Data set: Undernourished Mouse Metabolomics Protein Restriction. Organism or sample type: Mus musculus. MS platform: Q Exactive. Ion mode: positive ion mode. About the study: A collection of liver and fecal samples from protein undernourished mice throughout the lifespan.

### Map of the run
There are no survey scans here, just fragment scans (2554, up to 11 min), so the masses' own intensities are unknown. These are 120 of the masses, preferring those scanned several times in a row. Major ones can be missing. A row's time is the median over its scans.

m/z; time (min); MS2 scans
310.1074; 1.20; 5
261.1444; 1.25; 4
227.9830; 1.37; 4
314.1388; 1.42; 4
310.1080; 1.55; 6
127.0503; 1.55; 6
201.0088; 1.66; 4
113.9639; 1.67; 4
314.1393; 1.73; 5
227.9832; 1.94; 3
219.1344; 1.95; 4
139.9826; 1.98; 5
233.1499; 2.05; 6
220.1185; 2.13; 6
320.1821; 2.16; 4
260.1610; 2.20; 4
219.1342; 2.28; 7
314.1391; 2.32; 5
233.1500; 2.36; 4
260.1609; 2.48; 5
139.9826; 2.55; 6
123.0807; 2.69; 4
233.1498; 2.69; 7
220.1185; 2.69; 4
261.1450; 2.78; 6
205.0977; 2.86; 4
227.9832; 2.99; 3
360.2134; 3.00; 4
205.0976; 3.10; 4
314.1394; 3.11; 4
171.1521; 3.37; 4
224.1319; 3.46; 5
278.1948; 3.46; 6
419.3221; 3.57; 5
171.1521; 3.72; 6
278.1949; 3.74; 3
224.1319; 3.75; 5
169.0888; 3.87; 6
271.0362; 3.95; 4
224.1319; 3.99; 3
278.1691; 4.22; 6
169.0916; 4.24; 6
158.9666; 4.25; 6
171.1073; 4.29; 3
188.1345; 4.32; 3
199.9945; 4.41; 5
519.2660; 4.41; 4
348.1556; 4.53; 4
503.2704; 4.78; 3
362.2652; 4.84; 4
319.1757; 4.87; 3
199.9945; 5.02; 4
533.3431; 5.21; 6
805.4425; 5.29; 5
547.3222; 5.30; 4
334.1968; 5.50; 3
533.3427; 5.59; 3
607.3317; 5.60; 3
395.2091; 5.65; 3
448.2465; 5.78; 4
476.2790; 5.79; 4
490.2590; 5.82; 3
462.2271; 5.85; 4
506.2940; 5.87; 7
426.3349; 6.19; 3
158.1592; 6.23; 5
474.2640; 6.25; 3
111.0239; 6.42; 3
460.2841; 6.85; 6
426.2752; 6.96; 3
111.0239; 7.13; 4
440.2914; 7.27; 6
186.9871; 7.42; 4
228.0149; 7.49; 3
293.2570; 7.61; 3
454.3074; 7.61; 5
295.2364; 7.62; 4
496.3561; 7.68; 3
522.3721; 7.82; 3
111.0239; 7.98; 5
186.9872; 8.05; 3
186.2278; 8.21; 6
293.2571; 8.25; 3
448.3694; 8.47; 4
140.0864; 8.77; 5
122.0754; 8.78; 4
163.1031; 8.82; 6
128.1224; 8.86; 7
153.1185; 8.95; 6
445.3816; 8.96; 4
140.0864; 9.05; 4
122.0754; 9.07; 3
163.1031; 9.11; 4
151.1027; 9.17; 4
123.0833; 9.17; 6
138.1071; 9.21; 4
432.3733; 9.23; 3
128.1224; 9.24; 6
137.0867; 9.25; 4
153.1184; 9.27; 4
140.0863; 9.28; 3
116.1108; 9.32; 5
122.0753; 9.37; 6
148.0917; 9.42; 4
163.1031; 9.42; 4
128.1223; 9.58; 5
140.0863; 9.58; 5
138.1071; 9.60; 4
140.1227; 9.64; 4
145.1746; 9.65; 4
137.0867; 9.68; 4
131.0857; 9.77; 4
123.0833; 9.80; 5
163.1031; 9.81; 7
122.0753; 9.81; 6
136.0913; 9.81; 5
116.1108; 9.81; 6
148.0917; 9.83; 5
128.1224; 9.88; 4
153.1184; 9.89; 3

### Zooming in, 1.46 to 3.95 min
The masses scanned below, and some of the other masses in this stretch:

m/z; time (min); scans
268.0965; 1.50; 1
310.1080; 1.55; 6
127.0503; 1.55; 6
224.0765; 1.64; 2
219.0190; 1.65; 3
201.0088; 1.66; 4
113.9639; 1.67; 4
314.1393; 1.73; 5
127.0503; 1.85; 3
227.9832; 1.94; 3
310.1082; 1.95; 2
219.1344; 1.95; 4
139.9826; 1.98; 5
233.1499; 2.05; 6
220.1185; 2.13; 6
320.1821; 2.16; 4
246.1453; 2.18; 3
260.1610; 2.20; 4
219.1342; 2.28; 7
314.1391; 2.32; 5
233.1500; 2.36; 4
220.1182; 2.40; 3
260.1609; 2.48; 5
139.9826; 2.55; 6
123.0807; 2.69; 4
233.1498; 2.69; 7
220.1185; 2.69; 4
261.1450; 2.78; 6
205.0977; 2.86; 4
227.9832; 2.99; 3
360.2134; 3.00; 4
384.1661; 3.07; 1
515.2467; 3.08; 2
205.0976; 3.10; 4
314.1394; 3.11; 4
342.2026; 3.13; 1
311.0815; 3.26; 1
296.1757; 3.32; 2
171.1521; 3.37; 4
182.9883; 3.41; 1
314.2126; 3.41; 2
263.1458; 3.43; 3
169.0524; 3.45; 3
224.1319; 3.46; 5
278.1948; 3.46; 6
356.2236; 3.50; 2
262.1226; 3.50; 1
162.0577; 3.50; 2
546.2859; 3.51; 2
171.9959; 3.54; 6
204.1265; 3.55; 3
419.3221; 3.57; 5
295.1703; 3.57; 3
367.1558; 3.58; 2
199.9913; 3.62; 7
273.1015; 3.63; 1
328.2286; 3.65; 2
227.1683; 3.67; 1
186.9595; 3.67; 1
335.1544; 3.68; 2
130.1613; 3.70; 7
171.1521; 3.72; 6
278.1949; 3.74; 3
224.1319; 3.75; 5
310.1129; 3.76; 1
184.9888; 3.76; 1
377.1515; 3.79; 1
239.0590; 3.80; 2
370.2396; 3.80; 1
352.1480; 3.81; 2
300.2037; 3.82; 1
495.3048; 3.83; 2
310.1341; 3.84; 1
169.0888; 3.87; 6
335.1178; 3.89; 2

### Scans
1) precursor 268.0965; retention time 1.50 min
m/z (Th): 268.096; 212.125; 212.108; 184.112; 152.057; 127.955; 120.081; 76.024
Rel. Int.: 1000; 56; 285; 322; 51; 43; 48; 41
Ion formula probably C16H14NO3+. Possibly formed in the source.
Annotated peaks:
268.096 = C16H14NO3+ (precursor)
212.108 = C14H14NO+ loss of C2O2
184.112 = C13H14N+ loss of C3O3
120.081 = C8H10N+ loss of C8H4O3

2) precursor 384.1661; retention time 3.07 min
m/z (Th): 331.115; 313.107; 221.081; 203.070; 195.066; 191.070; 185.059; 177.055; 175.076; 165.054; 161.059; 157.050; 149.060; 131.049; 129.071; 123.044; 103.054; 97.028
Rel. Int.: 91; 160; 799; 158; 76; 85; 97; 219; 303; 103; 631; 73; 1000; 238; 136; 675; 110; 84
Likely formula C18H22O8 ([M+NH4]+, ion C18H26NO8+).
Annotated peaks:
313.107 = C18H17O5+
221.081 = C12H13O4+ loss of C6H13NO4
203.070 = C12H11O3+ loss of C6H15NO5
195.066 = C10H11O4+ loss of C8H15NO4
191.070 = C11H11O3+ loss of C7H15NO5
185.059 = C12H9O2+
177.055 = C10H9O3+
175.076 = C11H11O2+
165.054 = C9H9O3+
161.059 = C10H9O2+
157.050 = C7H9O4+
149.060 = C9H9O2+
131.049 = C9H7O+
129.071 = C10H9+
123.044 = C7H7O2+
103.054 = C8H7+
97.028 = C5H5O2+

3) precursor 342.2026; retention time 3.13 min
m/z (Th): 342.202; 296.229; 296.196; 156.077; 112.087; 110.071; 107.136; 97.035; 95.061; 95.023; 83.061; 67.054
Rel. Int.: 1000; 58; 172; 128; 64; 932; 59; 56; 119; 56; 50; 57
Likely formula C16H27N3O5 ([M+H]+, ion C16H28N3O5+).
Structure candidates for C16H27N3O5 [M+H]+, most likely first:
0.16 O=C(CC(O)CCCCCCCO)NC(Cc1cnc[nH]1)C(=O)O (in silico)
0.84 something else
Annotated peaks:
342.202 = C16H28N3O5+ (precursor)
296.196 = C15H26N3O3+ loss of CH2O2
156.077 = C6H10N3O2+ loss of C10H18O3
112.087 = C5H10N3+
110.071 = C5H8N3+
95.061 = C5H7N2+
83.061 = C4H7N2+
67.054 = C5H7+

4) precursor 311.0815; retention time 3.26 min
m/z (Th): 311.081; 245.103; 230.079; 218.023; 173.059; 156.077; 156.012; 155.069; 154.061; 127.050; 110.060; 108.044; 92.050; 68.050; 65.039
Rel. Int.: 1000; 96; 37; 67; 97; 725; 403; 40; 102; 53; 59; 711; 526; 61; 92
Level 2: Sulfadimethoxine | C12H14N4O4S | [M+H]+ | COc1cc(NS(=O)(=O)c2ccc(N)cc2)nc(OC)n1.
Annotated peaks:
311.081 = C12H15N4O4S+ (precursor)
245.103 = C12H13N4O2+ loss of H2O2S
218.023 = C6H8N3O4S+ from *S(=O)(=O)Nc1cc(OC)nc(OC)n1
173.059 = C9H7N3O+•
156.077 = C6H10N3O2+ from *Nc1cc(OC)nc(OC)n1
156.012 = C6H6NO2S+ from *S(=O)(=O)c1ccc(N)cc1
155.069 = C8H11O3+ loss of C4H4N4OS
154.061 = C6H8N3O2+ from *Nc1cc(OC)nc(OC)n1
127.050 = C5H7N2O2+ loss of C7H8N2O2S
110.060 = C6H8NO+
108.044 = C6H6NO+
92.050 = C6H6N+ from *c1ccc(N)cc1
68.050 = C4H6N+
65.039 = C5H5+

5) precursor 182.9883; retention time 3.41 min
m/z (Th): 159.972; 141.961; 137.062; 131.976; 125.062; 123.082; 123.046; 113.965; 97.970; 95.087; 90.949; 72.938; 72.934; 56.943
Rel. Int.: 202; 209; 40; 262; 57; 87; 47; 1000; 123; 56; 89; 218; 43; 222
Reads as inorganic or metal-containing ion.

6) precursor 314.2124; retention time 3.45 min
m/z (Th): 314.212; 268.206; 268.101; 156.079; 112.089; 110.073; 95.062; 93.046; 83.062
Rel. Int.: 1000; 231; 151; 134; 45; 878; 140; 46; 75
Mass differences fit CH2O2 to 268.206. Formula candidates: C20H28NO2+ 0.87. The first would be C20H27NO2 as [M+H]+. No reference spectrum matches.

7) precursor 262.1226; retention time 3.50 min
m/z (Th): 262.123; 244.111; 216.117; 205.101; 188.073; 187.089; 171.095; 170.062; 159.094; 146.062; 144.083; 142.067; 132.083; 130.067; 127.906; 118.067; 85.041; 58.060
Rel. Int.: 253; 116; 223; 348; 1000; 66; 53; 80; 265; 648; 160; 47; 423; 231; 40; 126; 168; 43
Mass differences fit H2O to 244.111, CH2O2 to 216.117. Formula: undetermined. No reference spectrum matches.

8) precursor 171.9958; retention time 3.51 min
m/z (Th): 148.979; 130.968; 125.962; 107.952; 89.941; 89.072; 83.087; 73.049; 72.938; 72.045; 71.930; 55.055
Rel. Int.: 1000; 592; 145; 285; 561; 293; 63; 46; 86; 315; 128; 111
Reads as inorganic or metal-containing ion.

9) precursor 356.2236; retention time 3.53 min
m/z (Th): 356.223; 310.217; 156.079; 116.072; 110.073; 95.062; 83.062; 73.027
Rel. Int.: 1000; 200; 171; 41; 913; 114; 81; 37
Mass differences fit CH2O2 to 310.217. Formula candidates: C22H30NO3+ 0.31. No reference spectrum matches.

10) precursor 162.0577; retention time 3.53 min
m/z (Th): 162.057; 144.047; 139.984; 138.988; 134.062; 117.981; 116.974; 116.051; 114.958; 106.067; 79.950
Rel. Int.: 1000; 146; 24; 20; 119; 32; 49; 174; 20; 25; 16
Mass differences fit H2O to 144.047, CO to 134.062, CH2O2 to 116.051. Formula: undetermined. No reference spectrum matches.

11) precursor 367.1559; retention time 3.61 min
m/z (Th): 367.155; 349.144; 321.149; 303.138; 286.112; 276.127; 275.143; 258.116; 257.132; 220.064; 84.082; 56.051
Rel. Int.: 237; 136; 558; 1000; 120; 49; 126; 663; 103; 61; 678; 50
Mass differences fit H2O to 349.144, CH2O2 to 321.149, CH2O2 + H2O to 303.138. Formula: undetermined. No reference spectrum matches.

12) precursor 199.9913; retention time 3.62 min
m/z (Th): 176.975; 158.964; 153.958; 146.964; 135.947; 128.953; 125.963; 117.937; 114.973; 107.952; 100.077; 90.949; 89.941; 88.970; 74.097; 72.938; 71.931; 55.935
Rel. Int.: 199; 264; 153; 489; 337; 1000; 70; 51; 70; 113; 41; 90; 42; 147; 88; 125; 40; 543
Reads as inorganic or metal-containing ion.

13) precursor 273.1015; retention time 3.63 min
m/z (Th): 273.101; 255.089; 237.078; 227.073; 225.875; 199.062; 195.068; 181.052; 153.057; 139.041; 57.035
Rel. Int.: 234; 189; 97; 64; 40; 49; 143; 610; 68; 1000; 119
Mass differences fit H2O to 255.089. Formula candidates: C18H13N2O+ 0.49. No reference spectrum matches.

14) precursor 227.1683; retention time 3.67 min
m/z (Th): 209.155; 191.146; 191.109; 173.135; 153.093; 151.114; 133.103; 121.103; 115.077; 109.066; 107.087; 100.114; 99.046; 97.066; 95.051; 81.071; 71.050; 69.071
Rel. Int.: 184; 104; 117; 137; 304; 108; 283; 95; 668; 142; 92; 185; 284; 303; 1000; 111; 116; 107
Mass differences fit 2 H2O to 191.146, 3 H2O to 173.135. Formula: undetermined. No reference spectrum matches.

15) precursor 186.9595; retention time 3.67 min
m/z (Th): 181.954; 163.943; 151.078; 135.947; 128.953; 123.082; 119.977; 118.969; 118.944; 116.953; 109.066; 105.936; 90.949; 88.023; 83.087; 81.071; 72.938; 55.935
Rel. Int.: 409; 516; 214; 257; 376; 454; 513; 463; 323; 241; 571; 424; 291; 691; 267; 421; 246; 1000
Reads as inorganic or metal-containing ion.

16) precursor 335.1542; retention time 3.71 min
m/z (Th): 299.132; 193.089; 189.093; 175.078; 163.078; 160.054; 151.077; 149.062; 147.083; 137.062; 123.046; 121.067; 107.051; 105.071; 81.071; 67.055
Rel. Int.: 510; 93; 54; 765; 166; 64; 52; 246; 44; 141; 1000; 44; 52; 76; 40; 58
Mass differences fit 2 H2O to 299.132. Formula candidates: C16H23N4O2S+ 0.25. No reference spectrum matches.

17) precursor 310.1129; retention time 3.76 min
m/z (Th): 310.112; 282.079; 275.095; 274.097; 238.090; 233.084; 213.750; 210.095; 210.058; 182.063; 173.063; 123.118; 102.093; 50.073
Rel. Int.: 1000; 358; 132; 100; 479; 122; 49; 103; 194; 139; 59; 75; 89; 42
Ion formula probably C15H20NO4S+.
Annotated peaks:
310.112 = C15H20NO4S+ (precursor)
282.079 = C13H16NO4S+ loss of C2H4
238.090 = C12H16NO2S+ loss of C3H4O2
233.084 = C10H17O4S+ loss of C5H3N
210.095 = C11H16NOS+ loss of C4H4O3
210.058 = C10H12NO2S+ loss of C5H8O2
182.063 = C9H12NOS+ loss of C6H8O3
173.063 = C8H13O2S+ loss of C7H7NO2

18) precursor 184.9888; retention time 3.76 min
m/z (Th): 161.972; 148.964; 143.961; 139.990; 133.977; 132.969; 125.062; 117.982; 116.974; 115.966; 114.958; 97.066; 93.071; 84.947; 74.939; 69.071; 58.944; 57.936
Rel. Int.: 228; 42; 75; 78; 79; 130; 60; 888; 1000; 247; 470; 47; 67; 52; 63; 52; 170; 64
Reads as inorganic or metal-containing ion.

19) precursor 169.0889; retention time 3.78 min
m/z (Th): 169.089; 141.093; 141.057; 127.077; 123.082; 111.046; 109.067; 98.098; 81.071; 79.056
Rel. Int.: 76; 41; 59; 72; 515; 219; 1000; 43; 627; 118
Mass differences fit CH2O2 to 123.082, C2H4O2 to 109.067. Formula: undetermined. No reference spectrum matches.

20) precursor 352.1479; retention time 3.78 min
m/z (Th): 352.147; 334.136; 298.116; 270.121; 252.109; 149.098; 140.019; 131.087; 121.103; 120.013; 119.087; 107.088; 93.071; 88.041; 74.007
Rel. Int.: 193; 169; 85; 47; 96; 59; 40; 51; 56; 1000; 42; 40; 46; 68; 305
Ion formula probably C17H20F2N3O3+. A better scan would help confirm this.
Annotated peaks:
352.147 = C17H20F2N3O3+ (precursor)
334.136 = C17H18F2N3O2+ loss of H2O
298.116 = C17H14F2N3+ loss of 3 H2O
131.087 = C7H12FO+
121.103 = C6H14FO+
119.087 = C6H12FO+
107.088 = C5H12FO+
93.071 = C4H10FO+

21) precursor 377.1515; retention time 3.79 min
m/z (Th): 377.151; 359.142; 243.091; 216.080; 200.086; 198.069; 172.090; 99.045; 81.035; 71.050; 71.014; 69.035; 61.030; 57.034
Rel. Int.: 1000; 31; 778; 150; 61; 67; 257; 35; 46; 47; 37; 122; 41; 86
Formula candidates: C19H22FN2O5+ 0.50. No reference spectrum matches.

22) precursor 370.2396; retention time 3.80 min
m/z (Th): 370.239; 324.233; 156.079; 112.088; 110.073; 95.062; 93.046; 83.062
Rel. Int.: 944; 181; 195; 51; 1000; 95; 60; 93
Mass differences fit CH2O2 to 324.233. Formula candidates: C23H32NO3+ 0.40. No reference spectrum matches.

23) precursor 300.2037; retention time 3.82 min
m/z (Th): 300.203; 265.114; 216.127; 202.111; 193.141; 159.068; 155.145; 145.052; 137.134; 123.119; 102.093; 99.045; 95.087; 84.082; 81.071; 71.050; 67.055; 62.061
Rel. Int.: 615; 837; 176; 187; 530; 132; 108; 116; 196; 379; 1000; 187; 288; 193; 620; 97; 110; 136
Ion formula probably C13H26N5O3+. The call may need more than this one scan.

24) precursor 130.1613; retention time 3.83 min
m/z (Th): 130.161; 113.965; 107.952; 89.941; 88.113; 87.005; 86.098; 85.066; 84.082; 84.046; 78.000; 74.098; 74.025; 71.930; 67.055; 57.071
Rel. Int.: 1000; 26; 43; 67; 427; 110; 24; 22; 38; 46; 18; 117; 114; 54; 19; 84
Mass differences fit C3H6 to 88.113, C4H8 to 74.098. Formula: undetermined. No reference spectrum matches.

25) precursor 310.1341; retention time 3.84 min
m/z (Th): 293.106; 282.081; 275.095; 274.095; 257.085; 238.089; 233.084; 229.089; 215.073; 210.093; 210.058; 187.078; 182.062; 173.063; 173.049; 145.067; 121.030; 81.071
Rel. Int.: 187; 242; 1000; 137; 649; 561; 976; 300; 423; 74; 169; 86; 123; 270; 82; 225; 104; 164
Mass differences fit NH3 to 293.106. Formula: undetermined. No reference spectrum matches.

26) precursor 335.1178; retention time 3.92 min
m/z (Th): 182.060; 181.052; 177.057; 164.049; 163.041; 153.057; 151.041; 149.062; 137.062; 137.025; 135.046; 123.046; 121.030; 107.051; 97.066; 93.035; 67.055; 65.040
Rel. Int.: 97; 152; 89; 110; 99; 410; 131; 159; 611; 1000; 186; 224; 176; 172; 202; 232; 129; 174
Formula candidates: C15H19N4O3S+ 0.43. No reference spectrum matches.

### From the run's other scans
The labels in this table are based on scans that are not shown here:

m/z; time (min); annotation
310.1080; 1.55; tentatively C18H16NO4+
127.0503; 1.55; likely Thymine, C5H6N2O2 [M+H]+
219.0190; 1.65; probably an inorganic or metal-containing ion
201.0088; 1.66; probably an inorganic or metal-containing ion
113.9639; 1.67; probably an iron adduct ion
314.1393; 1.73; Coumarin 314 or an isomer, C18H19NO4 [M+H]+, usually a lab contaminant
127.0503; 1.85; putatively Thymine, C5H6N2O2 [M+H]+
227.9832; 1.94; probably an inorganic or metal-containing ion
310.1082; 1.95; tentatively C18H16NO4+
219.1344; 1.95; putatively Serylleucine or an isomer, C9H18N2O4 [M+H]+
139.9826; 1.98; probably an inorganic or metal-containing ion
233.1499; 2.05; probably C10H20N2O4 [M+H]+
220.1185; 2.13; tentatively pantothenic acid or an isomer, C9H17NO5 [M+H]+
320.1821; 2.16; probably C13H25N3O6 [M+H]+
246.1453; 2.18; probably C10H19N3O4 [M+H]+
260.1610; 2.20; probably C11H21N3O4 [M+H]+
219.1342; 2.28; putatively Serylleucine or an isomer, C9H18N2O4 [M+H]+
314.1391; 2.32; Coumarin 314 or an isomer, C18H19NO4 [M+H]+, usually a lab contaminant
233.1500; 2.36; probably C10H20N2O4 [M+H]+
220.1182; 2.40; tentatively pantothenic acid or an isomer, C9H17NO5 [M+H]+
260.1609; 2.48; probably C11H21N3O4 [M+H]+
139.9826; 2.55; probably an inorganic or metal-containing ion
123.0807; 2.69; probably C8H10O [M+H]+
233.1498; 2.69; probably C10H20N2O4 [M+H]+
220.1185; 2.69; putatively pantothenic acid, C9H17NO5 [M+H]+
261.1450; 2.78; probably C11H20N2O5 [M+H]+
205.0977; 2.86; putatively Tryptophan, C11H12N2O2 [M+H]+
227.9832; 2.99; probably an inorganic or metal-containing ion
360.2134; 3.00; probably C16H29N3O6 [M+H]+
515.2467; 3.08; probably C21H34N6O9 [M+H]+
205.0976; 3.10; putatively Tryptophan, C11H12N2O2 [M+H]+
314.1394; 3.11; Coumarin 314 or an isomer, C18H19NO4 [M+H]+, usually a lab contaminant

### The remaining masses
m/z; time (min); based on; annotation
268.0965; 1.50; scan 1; tentatively C16H14NO3+
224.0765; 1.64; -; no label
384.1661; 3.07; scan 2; probably C18H22O8 [M+NH4]+
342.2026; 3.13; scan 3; probably C16H27N3O5 [M+H]+
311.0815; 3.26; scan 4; putatively Sulfadimethoxine, C12H14N4O4S [M+H]+, often an added standard
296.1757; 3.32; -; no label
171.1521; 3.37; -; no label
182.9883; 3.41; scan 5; probably an inorganic or metal-containing ion
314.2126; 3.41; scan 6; no label
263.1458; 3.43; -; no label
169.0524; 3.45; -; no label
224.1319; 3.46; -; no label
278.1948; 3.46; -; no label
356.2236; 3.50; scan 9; no label
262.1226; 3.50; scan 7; no label
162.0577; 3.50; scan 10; no label
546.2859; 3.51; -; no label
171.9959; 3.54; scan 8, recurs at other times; probably an inorganic or metal-containing ion (perhaps background, or a peak's tail)
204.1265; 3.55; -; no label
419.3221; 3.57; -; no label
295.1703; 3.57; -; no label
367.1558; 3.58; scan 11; no label
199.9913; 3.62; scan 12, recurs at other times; probably an inorganic or metal-containing ion (perhaps background, or a peak's tail)
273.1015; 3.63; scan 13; no label
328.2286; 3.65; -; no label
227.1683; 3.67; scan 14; no label
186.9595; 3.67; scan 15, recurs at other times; probably an inorganic or metal-containing ion (perhaps background, or a peak's tail)
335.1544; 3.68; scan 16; no label
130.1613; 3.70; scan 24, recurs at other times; no label (perhaps background, or a peak's tail)
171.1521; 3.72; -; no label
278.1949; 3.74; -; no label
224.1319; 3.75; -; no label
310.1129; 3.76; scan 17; tentatively C15H20NO4S+
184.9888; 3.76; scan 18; probably an inorganic or metal-containing ion
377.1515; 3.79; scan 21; no label
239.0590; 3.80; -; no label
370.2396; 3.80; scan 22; no label
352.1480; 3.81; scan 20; tentatively C17H20F2N3O3+
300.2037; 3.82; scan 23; tentatively C13H26N5O3+
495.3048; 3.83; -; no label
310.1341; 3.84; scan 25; no label
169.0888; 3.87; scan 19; no label
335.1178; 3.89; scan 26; no label